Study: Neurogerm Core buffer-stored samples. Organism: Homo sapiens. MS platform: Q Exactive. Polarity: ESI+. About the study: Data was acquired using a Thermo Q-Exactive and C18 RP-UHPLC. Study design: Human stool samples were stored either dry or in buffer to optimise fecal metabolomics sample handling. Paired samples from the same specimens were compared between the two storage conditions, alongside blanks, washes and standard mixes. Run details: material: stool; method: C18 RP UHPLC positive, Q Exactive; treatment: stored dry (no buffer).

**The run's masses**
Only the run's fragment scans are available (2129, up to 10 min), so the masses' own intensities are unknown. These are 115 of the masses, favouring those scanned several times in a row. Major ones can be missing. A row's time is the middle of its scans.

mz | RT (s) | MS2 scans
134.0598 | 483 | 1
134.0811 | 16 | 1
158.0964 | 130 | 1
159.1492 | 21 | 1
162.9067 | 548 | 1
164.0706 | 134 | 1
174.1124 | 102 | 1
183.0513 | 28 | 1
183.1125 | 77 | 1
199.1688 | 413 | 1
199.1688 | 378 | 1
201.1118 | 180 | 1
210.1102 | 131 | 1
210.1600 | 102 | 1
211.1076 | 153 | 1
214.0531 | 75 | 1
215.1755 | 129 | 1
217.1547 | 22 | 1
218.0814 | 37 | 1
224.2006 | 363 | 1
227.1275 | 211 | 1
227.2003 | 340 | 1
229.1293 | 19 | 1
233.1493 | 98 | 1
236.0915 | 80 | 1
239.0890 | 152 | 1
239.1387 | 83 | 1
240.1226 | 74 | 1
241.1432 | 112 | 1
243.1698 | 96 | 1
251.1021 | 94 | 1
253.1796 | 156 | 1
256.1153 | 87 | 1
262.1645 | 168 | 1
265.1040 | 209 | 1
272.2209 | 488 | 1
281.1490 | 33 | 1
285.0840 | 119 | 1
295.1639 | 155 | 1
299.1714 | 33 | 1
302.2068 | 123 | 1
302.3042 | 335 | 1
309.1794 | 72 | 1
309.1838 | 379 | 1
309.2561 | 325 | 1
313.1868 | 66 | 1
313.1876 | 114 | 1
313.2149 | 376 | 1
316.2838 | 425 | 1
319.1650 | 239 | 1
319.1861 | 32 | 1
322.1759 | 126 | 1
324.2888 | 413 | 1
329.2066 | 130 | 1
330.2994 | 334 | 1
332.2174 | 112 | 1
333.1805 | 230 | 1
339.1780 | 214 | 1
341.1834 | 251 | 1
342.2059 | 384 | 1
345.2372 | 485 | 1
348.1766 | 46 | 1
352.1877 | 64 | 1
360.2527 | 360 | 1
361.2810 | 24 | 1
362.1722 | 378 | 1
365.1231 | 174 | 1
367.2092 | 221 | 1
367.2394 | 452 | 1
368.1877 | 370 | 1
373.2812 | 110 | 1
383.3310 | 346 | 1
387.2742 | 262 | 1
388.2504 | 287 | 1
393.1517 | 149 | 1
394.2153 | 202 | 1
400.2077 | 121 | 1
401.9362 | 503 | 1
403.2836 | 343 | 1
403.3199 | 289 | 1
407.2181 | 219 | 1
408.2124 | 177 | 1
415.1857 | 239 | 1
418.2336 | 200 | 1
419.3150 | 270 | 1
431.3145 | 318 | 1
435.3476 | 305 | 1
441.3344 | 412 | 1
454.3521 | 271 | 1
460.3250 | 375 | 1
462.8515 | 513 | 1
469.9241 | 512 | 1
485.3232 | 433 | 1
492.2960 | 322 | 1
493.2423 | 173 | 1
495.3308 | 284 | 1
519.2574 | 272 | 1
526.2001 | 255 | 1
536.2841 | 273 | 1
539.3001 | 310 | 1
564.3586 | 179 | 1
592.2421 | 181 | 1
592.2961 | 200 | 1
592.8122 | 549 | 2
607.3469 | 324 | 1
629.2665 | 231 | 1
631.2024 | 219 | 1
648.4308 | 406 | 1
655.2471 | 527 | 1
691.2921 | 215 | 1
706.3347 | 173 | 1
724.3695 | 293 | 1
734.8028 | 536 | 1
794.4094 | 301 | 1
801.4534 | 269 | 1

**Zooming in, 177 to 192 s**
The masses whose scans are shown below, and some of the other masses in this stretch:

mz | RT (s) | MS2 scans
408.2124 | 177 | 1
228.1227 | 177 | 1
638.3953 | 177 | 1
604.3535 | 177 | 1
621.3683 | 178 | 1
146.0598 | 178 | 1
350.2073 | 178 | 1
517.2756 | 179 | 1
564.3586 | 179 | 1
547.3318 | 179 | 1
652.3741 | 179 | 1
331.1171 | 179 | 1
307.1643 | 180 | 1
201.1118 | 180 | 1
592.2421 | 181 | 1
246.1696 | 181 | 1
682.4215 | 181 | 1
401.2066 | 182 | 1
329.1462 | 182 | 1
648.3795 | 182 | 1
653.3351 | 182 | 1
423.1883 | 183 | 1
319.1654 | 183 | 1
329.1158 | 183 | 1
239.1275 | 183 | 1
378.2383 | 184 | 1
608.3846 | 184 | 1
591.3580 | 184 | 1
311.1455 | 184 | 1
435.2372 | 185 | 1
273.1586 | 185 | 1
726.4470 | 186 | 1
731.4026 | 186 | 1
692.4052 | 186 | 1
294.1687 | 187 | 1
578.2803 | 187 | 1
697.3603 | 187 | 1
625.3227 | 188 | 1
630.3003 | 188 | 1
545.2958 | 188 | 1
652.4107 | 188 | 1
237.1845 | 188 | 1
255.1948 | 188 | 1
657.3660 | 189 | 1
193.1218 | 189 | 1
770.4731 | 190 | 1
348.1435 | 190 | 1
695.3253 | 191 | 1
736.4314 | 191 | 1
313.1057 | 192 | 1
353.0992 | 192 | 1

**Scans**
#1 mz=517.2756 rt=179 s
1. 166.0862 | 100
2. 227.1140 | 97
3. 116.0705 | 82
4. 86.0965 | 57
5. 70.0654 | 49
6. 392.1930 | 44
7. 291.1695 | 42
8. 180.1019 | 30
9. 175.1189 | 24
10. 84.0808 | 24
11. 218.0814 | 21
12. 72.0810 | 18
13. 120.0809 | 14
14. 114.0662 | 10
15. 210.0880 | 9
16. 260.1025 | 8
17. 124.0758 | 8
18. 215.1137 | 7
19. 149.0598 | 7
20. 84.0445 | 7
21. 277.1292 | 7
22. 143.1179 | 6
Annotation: Low-mass fragments fit 143.1179 C7H15N2O+, 124.0758 C7H10NO+, 120.0809 C8H10N+, 116.0705 C5H10NO2+, 86.0965 C5H12N+, 84.0808 C5H10N+, 84.0445 C4H6NO+, 72.0810 C4H10N+, 70.0654 C4H8N+. Often a marker: 86.0965 (leucine or isoleucine immonium), 84.0808 (lysine or pipecolate immonium), 70.0654 (proline immonium); isomers are possible. Formula: undetermined. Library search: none.

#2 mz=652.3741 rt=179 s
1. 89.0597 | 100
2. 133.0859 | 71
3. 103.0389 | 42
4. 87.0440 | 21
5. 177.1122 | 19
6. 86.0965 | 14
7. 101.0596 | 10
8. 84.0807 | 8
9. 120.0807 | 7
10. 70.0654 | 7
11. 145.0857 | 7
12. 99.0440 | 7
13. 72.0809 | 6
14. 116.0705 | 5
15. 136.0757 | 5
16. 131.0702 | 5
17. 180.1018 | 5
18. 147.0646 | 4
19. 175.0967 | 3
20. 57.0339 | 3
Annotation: C27H58NO16+; most likely C27H54O16 as [M+NH4]+. No structure assigned.
Peak assignments:
87.0440 C4H7O2+
89.0597 C4H9O2+
99.0440 C5H7O2+
101.0596 C5H9O2+
103.0389 C4H7O3+
131.0702 C6H11O3+
133.0859 C6H13O3+
145.0857 C7H13O3+
147.0646 C6H11O4+
177.1122 C8H17O4+
180.1018 C10H14NO2+

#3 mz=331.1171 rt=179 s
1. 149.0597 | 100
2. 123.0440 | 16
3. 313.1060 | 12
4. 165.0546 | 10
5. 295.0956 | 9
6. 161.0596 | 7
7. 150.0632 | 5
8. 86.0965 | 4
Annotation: C18H19O6+; most likely C18H18O6 as [M+H]+. No structure assigned. Class: Furanoid lignans.
Peak assignments:
123.0440 C7H7O2+
149.0597 C9H9O2+
161.0596 C10H9O2+
165.0546 C9H9O3+
295.0956 C18H15O4+
313.1060 C18H17O5+
Chance of each structure for C18H18O6 [M+H]+:
3,4-bis[(3,4-dihydroxyphenyl)methyl]oxolan-2-one, O=C1OCC(Cc2ccc(O)c(O)c2)C1Cc1ccc(O)c(O)c1 0.13
O=C1OCC(Cc2cc(O)cc(O)c2)C1Cc1cc(O)cc(O)c1 (in silico) 0.06
none of these 0.81

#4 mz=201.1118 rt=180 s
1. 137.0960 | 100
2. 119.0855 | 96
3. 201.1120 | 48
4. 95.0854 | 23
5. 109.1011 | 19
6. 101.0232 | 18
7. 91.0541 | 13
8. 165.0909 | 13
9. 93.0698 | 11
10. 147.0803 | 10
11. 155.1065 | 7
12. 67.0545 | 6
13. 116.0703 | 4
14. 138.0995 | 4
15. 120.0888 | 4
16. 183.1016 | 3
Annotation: Composition C10H17O4+; not identified further. Possibly formed in the source.
Peak assignments:
67.0545 C5H7+
91.0541 C7H7+
93.0698 C7H9+
95.0854 C7H11+
101.0232 C4H5O3+
109.1011 C8H13+
119.0855 C9H11+
137.0960 C9H13O+
147.0803 C10H11O+
155.1065 C9H15O2+
165.0909 C10H13O2+
201.1120 C10H17O4+ (precursor)

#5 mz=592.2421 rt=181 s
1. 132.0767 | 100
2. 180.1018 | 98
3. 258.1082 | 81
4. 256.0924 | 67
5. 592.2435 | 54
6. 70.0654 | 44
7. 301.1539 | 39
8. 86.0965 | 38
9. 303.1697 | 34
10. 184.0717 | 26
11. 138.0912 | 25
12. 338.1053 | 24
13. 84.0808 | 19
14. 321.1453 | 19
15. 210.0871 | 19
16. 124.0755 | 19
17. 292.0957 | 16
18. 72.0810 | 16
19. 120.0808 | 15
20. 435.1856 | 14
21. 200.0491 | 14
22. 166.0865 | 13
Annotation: Low-mass fragments fit 120.0808 C8H10N+, 86.0965 C5H12N+, 84.0808 C5H10N+, 72.0810 C4H10N+, 70.0654 C4H8N+. Often a marker: 84.0808 (lysine or pipecolate immonium), 70.0654 (proline immonium); isomers are possible. Formula: undetermined. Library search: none.

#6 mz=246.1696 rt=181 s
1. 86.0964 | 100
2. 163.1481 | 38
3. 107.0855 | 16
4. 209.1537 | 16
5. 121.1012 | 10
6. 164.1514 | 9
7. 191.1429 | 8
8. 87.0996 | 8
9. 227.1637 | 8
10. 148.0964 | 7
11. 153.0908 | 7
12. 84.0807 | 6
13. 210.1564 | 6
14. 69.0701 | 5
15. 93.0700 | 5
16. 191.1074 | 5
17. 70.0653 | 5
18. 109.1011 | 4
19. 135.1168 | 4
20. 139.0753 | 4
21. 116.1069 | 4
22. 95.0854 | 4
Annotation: Composition C12H24NO4+; not identified further.
Peak assignments:
69.0701 C5H9+
93.0700 C7H9+
107.0855 C8H11+
109.1011 C8H13+
121.1012 C9H13+
135.1168 C10H15+
153.0908 C9H13O2+

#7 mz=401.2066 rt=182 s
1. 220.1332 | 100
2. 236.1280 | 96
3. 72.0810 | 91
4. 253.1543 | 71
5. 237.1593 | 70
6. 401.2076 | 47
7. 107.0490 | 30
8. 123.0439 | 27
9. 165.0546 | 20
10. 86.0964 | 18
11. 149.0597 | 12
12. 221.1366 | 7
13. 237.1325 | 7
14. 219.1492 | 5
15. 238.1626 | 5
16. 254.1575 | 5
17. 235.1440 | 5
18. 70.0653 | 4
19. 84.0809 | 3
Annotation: C22H29N2O5+; most likely C22H28N2O5 as [M+H]+. No structure assigned. Class: Phenols.
Peak assignments:
70.0653 C4H8N+
72.0810 C4H10N+
86.0964 C5H12N+
107.0490 C7H7O+
123.0439 C7H7O2+
149.0597 C9H9O2+
165.0546 C9H9O3+
219.1492 C13H19N2O+
220.1332 C13H18NO2+
235.1440 C13H19N2O2+
236.1280 C13H18NO3+
237.1593 C13H21N2O2+
253.1543 C13H21N2O3+
401.2076 C22H29N2O5+ (precursor)
Chance of each structure for C22H28N2O5 [M+H]+:
O=C(CCc1ccc(O)cc1)NCCCCNC(=O)CCc1ccc(O)c(O)c1 (in silico) 0.21
none of these 0.79

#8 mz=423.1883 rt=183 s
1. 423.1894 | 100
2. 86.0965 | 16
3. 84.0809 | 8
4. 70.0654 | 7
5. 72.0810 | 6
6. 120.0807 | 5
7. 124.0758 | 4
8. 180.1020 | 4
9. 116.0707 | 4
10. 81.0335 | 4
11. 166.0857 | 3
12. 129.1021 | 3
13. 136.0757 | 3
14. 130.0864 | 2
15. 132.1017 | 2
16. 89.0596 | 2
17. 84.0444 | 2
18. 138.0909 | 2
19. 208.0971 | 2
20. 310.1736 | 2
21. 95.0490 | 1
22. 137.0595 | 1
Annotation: Comes out with scan 7, and together they fit one molecule, C22H28N2O5, as [M+H]+ there and [M+Na]+ here. That would make the ion C22H28N2NaO5+.
Peak assignments:
70.0654 C4H8N+
72.0810 C4H10N+
81.0335 C5H5O+
84.0444 C4H6NO+
84.0809 C5H10N+
86.0965 C5H12N+
95.0490 C6H7O+
116.0707 C5H10NO2+
120.0807 C8H10N+
124.0758 C7H10NO+
129.1021 C6H13N2O+
130.0864 C6H12NO2+
132.1017 C6H14NO2+
136.0757 C8H10NO+
137.0595 C8H9O2+
138.0909 C8H12NO+
166.0857 C9H12NO2+
180.1020 C10H14NO2+
208.0971 C11H14NO3+
423.1894 C22H28N2NaO5+ (precursor)

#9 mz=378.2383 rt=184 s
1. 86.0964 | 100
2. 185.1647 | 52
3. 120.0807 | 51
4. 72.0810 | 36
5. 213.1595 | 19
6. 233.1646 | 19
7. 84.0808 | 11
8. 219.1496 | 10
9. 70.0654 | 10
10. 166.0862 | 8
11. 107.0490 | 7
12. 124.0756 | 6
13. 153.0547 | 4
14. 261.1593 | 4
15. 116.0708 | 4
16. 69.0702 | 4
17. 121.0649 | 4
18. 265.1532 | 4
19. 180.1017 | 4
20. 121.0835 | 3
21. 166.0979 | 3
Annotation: C20H32N3O4+; most likely C20H31N3O4 as [M+H]+. No structure assigned.
Peak assignments:
69.0702 C5H9+
70.0654 C4H8N+
72.0810 C4H10N+
84.0808 C5H10N+
86.0964 C5H12N+
107.0490 C7H7O+
116.0708 C5H10NO2+
120.0807 C8H10N+
124.0756 C7H10NO+
153.0547 C8H9O3+
166.0862 C9H12NO2+
185.1647 C10H21N2O+
213.1595 C11H21N2O2+
219.1496 C13H19N2O+
233.1646 C14H21N2O+
261.1593 C15H21N2O2+
Chance of each structure for C20H31N3O4 [M+H]+:
Ile-Phe-Val, CCC(C)C(N)C(=O)NC(Cc1ccccc1)C(=O)NC(C(=O)O)C(C)C 0.23
Leu-Phe-Val, CC(C)CC(N)C(=O)NC(Cc1ccccc1)C(=O)NC(C(=O)O)C(C)C 0.05
Leu-Val-Phe, CC(C)CC(N)C(=O)NC(C(=O)NC(Cc1ccccc1)C(=O)O)C(C)C 0.04
none of these 0.68

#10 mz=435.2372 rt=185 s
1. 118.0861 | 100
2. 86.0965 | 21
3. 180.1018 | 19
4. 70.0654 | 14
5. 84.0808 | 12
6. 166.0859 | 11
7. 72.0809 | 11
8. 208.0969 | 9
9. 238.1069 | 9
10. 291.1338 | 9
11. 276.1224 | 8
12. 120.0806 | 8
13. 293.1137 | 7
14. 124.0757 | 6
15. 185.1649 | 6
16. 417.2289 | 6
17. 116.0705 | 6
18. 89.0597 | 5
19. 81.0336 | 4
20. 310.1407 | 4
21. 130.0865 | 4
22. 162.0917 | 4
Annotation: Low-mass fragments fit 124.0757 C7H10NO+, 120.0806 C8H10N+, 118.0861 C5H12NO2+, 116.0705 C5H10NO2+, 86.0965 C5H12N+, 84.0808 C5H10N+, 72.0809 C4H10N+, 70.0654 C4H8N+. Often a marker: 86.0965 (leucine or isoleucine immonium); isomers are possible. Ranked ion formulas (unconfirmed): C25H31N4O3+, score 0.09. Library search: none.

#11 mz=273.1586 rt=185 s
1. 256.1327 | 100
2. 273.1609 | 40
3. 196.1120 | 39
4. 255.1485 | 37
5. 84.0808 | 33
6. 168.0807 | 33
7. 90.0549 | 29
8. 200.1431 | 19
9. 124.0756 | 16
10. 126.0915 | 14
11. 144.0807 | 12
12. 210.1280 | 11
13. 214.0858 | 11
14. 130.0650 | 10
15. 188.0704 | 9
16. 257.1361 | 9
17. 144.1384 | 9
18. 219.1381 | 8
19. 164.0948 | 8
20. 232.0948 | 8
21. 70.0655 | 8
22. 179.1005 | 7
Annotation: Best ion formula, uncertain: C16H21N2O2+.
Peak assignments:
70.0655 C4H8N+
84.0808 C5H10N+
90.0549 C3H8NO2+
124.0756 C7H10NO+
126.0915 C7H12NO+
130.0650 C9H8N+
144.0807 C10H10N+
168.0807 C12H10N+
188.0704 C11H10NO2+
196.1120 C14H14N+
200.1431 C14H18N+
210.1280 C15H16N+
214.0858 C13H12NO2+
219.1381 C14H19O2+
255.1485 C16H19N2O+
256.1327 C16H18NO2+
273.1609 C16H21N2O2+ (precursor)

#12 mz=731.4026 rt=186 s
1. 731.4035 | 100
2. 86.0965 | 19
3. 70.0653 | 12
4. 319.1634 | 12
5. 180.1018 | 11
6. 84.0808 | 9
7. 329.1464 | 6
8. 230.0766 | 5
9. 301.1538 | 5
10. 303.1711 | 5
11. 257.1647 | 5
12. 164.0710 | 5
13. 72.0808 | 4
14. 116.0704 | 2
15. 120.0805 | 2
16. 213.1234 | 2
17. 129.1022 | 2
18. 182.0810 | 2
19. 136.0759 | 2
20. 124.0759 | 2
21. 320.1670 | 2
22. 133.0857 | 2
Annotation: Low-mass fragments fit 136.0759 C8H10NO+, 129.1022 C6H13N2O+, 124.0759 C7H10NO+, 120.0805 C8H10N+, 116.0704 C5H10NO2+, 86.0965 C5H12N+, 84.0808 C5H10N+, 72.0808 C4H10N+, 70.0653 C4H8N+. Often a marker: 86.0965 (leucine or isoleucine immonium), 84.0808 (lysine or pipecolate immonium), 70.0653 (proline immonium); isomers are possible. Formula: undetermined. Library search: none.

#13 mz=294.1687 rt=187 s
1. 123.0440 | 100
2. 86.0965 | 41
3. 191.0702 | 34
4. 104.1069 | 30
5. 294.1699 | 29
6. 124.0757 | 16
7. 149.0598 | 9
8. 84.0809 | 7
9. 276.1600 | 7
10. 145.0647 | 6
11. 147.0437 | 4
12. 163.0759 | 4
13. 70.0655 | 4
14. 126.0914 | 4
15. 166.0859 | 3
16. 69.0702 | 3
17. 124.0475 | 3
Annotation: Composition C16H24NO4+; not identified further.
Peak assignments:
84.0809 C5H10N+
86.0965 C5H12N+
104.1069 C5H14NO+
123.0440 C7H7O2+
124.0757 C7H10NO+
145.0647 C10H9O+
147.0437 C9H7O2+
149.0598 C9H9O2+
163.0759 C10H11O2+
191.0702 C11H11O3+
276.1600 C16H22NO3+
294.1699 C16H24NO4+ (precursor)

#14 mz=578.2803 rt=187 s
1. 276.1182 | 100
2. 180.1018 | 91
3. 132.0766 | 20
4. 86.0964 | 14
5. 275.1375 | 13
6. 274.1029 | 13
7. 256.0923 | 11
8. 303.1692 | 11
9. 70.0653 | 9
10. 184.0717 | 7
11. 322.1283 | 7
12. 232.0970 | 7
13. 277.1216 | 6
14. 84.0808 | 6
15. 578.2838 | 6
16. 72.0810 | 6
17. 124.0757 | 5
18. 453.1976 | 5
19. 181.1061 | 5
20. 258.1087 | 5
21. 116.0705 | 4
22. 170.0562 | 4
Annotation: Low-mass fragments fit 124.0757 C7H10NO+, 86.0964 C5H12N+, 84.0808 C5H10N+, 72.0810 C4H10N+, 70.0653 C4H8N+. Formula: undetermined. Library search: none.

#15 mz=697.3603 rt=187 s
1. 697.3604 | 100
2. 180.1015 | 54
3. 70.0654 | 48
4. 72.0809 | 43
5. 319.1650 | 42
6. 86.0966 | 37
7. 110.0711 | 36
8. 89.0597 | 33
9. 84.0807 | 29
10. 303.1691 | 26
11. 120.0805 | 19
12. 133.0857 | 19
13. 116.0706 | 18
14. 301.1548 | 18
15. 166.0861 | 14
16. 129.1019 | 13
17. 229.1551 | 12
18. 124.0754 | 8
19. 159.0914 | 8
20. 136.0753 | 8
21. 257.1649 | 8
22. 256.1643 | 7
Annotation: Low-mass fragments fit 159.0914 C10H11N2+, 120.0805 C8H10N+, 116.0706 C5H10NO2+, 110.0711 C5H8N3+, 89.0597 C4H9O2+, 86.0966 C5H12N+, 84.0807 C5H10N+, 72.0809 C4H10N+, 70.0654 C4H8N+. Often a marker: 120.0805 (phenylalanine immonium), 110.0711 (histidine immonium), 89.0597 (polyethylene glycol unit); isomers are possible. Formula: undetermined. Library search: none.

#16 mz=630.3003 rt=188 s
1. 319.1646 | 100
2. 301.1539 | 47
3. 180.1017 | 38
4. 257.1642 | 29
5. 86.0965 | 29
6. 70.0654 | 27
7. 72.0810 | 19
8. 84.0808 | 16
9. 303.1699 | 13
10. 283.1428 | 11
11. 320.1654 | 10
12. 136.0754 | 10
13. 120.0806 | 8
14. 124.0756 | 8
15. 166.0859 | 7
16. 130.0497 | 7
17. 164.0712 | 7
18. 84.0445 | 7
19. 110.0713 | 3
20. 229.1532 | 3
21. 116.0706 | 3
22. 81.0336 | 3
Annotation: Low-mass fragments fit 130.0497 C5H8NO3+, 120.0806 C8H10N+, 86.0965 C5H12N+, 84.0808 C5H10N+, 84.0445 C4H6NO+, 72.0810 C4H10N+, 70.0654 C4H8N+. Often a marker: 86.0965 (leucine or isoleucine immonium), 84.0808 (lysine or pipecolate immonium), 70.0654 (proline immonium); isomers are possible. Formula: undetermined. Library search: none.

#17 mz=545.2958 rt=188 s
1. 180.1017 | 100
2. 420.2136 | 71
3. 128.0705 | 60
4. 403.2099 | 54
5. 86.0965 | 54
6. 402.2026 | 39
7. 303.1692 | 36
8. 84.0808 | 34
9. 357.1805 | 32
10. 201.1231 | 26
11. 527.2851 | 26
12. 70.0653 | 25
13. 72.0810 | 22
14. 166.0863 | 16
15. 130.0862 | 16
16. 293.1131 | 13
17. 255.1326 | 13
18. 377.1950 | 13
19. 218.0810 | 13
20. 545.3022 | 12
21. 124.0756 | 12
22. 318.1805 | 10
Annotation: Neutral losses: H2O to 527.2851. Low-mass fragments fit 130.0862 C6H12NO2+, 128.0705 C6H10NO2+, 86.0965 C5H12N+, 84.0808 C5H10N+, 72.0810 C4H10N+, 70.0653 C4H8N+. Often a marker: 86.0965 (leucine or isoleucine immonium), 84.0808 (lysine or pipecolate immonium), 70.0653 (proline immonium); isomers are possible. Ranked ion formulas (unconfirmed): C28H41N4O7+, score 0.23. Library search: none.

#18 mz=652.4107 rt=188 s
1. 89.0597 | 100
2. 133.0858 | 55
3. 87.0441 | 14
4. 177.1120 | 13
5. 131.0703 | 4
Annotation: C28H58O15, [M+NH4]+: HO-PEG14-OH or an isomer (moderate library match). C(O)COCCOCCOCCOCCOCCOCCOCCOCCOCCOCCOCCOCCOCCO.
Peak assignments:
87.0441 C4H7O2+
89.0597 C4H9O2+
131.0703 C6H11O3+
133.0858 C6H13O3+
177.1120 C8H17O4+

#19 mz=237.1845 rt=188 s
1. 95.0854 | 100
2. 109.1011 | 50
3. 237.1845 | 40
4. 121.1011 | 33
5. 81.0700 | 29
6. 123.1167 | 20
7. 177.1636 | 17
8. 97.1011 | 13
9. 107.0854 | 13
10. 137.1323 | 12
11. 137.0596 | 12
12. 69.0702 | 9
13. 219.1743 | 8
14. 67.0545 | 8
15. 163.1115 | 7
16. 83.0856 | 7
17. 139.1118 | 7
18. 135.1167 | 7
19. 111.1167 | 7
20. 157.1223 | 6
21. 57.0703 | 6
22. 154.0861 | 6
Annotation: Composition C15H25O2+; not identified further.
Peak assignments:
57.0703 C4H9+
67.0545 C5H7+
69.0702 C5H9+
81.0700 C6H9+
83.0856 C6H11+
95.0854 C7H11+
97.1011 C7H13+
107.0854 C8H11+
109.1011 C8H13+
111.1167 C8H15+
121.1011 C9H13+
123.1167 C9H15+
135.1167 C10H15+
137.0596 C8H9O2+
137.1323 C10H17+
139.1118 C9H15O+
157.1223 C9H17O2+
163.1115 C11H15O+
177.1636 C13H21+
219.1743 C15H23O+
237.1845 C15H25O2+ (precursor)

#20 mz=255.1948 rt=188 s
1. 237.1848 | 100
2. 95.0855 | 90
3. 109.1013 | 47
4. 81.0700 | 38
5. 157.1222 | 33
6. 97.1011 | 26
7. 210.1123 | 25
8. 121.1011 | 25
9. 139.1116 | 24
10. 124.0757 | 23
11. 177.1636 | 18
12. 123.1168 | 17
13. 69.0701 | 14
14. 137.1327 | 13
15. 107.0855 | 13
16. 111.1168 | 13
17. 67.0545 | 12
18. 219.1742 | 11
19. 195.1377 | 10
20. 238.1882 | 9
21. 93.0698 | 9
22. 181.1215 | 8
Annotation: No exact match. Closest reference: FA 14:1 ([M+H-H2O]+ 209.1900), shifted by +46.0055 (+CH2O2). That gives C15H27O3+. The scaffold is a hypothesis.
Peak assignments:
81.0700 C6H9+
93.0698 C7H9+
95.0855 C7H11+
97.1011 C7H13+
107.0855 C8H11+
109.1013 C8H13+
111.1168 C8H15+
121.1011 C9H13+
123.1168 C9H15+
137.1327 C10H17+
139.1116 C9H15O+
157.1222 C9H17O2+
181.1215 C11H17O2+
195.1377 C12H19O2+
237.1848 C15H25O2+

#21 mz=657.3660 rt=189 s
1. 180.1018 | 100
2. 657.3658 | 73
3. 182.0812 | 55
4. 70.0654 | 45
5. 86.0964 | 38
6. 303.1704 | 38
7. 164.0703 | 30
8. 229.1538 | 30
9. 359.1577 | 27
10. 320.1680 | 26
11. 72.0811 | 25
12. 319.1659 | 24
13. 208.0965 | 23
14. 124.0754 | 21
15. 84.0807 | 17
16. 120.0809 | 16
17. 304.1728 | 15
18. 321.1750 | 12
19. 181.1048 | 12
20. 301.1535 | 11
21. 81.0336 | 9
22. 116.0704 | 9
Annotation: Comes out with scan 18, and the two masses fit one molecule, C28H58O15, as [M+NH4]+ there and [M+Na]+ here. Without that clue: Low-mass fragments fit 120.0809 C8H10N+, 116.0704 C5H10NO2+, 86.0964 C5H12N+, 84.0807 C5H10N+, 81.0336 C5H5O+, 72.0811 C4H10N+, 70.0654 C4H8N+. Often a marker: 120.0809 (phenylalanine immonium), 86.0964 (leucine or isoleucine immonium), 84.0807 (lysine or pipecolate immonium); isomers are possible. Formula: undetermined. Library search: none.

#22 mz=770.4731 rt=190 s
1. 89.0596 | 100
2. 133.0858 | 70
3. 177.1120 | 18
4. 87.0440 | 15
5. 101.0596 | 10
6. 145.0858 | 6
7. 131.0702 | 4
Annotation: C33H72NO18+; most likely C33H68O18 as [M+NH4]+. No structure assigned.
Peak assignments:
87.0440 C4H7O2+
89.0596 C4H9O2+
101.0596 C5H9O2+
133.0858 C6H13O3+
145.0858 C7H13O3+
177.1120 C8H17O4+
Chance of each structure for C33H68O18 [M+NH4]+:
OCCOCCOCCOCCOCCOCC(COCCOCCOCCOCCOCCO)OCCOCCOCCOCCOCCO 0.13
none of these 0.87

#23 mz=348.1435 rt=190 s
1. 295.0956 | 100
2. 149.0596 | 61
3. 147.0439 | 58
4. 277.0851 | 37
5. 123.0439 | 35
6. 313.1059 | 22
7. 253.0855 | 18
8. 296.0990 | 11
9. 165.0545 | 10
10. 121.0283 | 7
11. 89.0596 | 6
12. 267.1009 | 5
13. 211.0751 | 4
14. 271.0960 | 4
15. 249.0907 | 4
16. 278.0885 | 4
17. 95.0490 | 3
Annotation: C18H22NO6+; most likely C18H18O6 as [M+NH4]+. No structure assigned.
Peak assignments:
89.0596 C4H9O2+
121.0283 C7H5O2+
123.0439 C7H7O2+
147.0439 C9H7O2+
149.0596 C9H9O2+
165.0545 C9H9O3+
211.0751 C14H11O2+
253.0855 C16H13O3+
267.1009 C17H15O3+
271.0960 C16H15O4+
277.0851 C18H13O3+
295.0956 C18H15O4+
313.1059 C18H17O5+
Chance of each structure for C18H18O6 [M+NH4]+:
O=C(O)CC(c1cccc(O)c1)C(CC(=O)O)c1cccc(O)c1 (in silico) 0.12
O=C(O)CCc1ccc(Oc2cc(CCC(=O)O)ccc2O)cc1 0.04
none of these 0.84

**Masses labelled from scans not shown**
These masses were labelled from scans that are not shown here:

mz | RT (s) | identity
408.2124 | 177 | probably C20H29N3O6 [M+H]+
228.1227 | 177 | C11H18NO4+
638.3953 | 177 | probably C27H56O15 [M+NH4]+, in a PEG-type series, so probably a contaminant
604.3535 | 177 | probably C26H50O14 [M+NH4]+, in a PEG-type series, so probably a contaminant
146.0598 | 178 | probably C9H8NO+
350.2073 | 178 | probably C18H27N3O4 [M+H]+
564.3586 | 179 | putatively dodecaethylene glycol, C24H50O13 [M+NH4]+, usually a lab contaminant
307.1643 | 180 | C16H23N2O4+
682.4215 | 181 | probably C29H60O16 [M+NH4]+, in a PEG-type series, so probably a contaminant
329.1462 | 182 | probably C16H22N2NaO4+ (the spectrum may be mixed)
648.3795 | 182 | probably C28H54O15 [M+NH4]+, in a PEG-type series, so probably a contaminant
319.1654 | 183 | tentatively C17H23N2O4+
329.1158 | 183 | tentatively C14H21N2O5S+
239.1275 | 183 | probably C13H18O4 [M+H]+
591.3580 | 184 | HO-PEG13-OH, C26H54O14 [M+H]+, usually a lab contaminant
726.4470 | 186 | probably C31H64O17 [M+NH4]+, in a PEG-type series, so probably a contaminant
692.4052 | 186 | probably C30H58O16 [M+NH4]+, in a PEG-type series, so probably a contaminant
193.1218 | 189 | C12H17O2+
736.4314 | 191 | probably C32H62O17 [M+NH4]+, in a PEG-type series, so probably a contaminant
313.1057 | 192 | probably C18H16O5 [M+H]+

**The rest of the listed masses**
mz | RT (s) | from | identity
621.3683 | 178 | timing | probably [M+H]+ of the molecule that gives 638.3953 (C27H56O15), in a PEG-type series, so probably a contaminant
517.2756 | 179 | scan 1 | no label
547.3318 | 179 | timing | probably [M+H]+ of the molecule that gives 564.3586 (putatively dodecaethylene glycol), usually a lab contaminant
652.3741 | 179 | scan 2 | probably C27H54O16 [M+NH4]+
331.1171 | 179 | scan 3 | probably C18H18O6 [M+H]+
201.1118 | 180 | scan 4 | C10H17O4+
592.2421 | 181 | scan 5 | no label
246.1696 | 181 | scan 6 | C12H24NO4+
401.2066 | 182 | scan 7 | probably C22H28N2O5 [M+H]+
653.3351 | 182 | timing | probably [M+Na]+ of the molecule that gives 648.3795 (C28H54O15), in a PEG-type series, so probably a contaminant
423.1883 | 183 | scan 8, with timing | probably [M+Na]+ of the molecule that gives 401.2066 (C22H28N2O5)
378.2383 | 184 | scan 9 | probably C20H31N3O4 [M+H]+
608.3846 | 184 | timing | probably [M+NH4]+ of the molecule that gives 591.3580 (HO-PEG13-OH), usually a lab contaminant
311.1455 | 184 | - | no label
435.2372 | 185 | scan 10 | no label
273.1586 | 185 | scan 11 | tentatively C16H21N2O2+
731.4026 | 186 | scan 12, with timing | probably [M+Na]+ of the molecule that gives 726.4470 (C31H64O17), in a PEG-type series, so probably a contaminant
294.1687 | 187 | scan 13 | C16H24NO4+
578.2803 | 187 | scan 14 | no label
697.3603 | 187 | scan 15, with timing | probably [M+Na]+ of the molecule that gives 692.4052 (C30H58O16), in a PEG-type series, so probably a contaminant
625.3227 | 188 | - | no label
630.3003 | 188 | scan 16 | no label
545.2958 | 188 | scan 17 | no label
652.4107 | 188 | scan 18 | tentatively HO-PEG14-OH or an isomer, C28H58O15 [M+NH4]+, usually a lab contaminant
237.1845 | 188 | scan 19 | C15H25O2+
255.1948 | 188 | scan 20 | C15H27O3+
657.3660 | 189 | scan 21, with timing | probably [M+Na]+ of the molecule that gives 652.4107 (tentatively HO-PEG14-OH or an isomer), usually a lab contaminant
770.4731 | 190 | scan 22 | probably C33H68O18 [M+NH4]+, in a PEG-type series, so probably a contaminant
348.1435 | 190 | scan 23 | probably C18H18O6 [M+NH4]+
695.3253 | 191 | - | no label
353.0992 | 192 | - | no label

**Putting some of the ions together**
- At 177 s, 2 masses probably come from one molecule, C27H56O15, in a PEG-type series, so probably a contaminant: 638.3953 [M+NH4]+ and 621.3683 [M+H]+.
- At 179 s, 2 masses probably come from one molecule, putatively dodecaethylene glycol (C24H50O13), usually a lab contaminant: 564.3586 [M+NH4]+ and 547.3318 [M+H]+.
- At 182 s, 2 masses probably come from one molecule, C22H28N2O5: 401.2066 [M+H]+ and 423.1883 [M+Na]+.
- At 182 s, 2 masses probably come from one molecule, C28H54O15, in a PEG-type series, so probably a contaminant: 648.3795 [M+NH4]+ and 653.3351 [M+Na]+.
- At 184 s, 2 masses probably come from one molecule, HO-PEG13-OH (C26H54O14), usually a lab contaminant: 591.3580 [M+H]+ and 608.3846 [M+NH4]+.
- At 186 s, 2 masses probably come from one molecule, C31H64O17, in a PEG-type series, so probably a contaminant: 726.4470 [M+NH4]+ and 731.4026 [M+Na]+.
- At 186 s, 2 masses probably come from one molecule, C30H58O16, in a PEG-type series, so probably a contaminant: 692.4052 [M+NH4]+ and 697.3603 [M+Na]+.
- At 188 s, 2 masses probably come from one molecule, tentatively HO-PEG14-OH or an isomer (C28H58O15), usually a lab contaminant: 652.4107 [M+NH4]+ and 657.3660 [M+Na]+.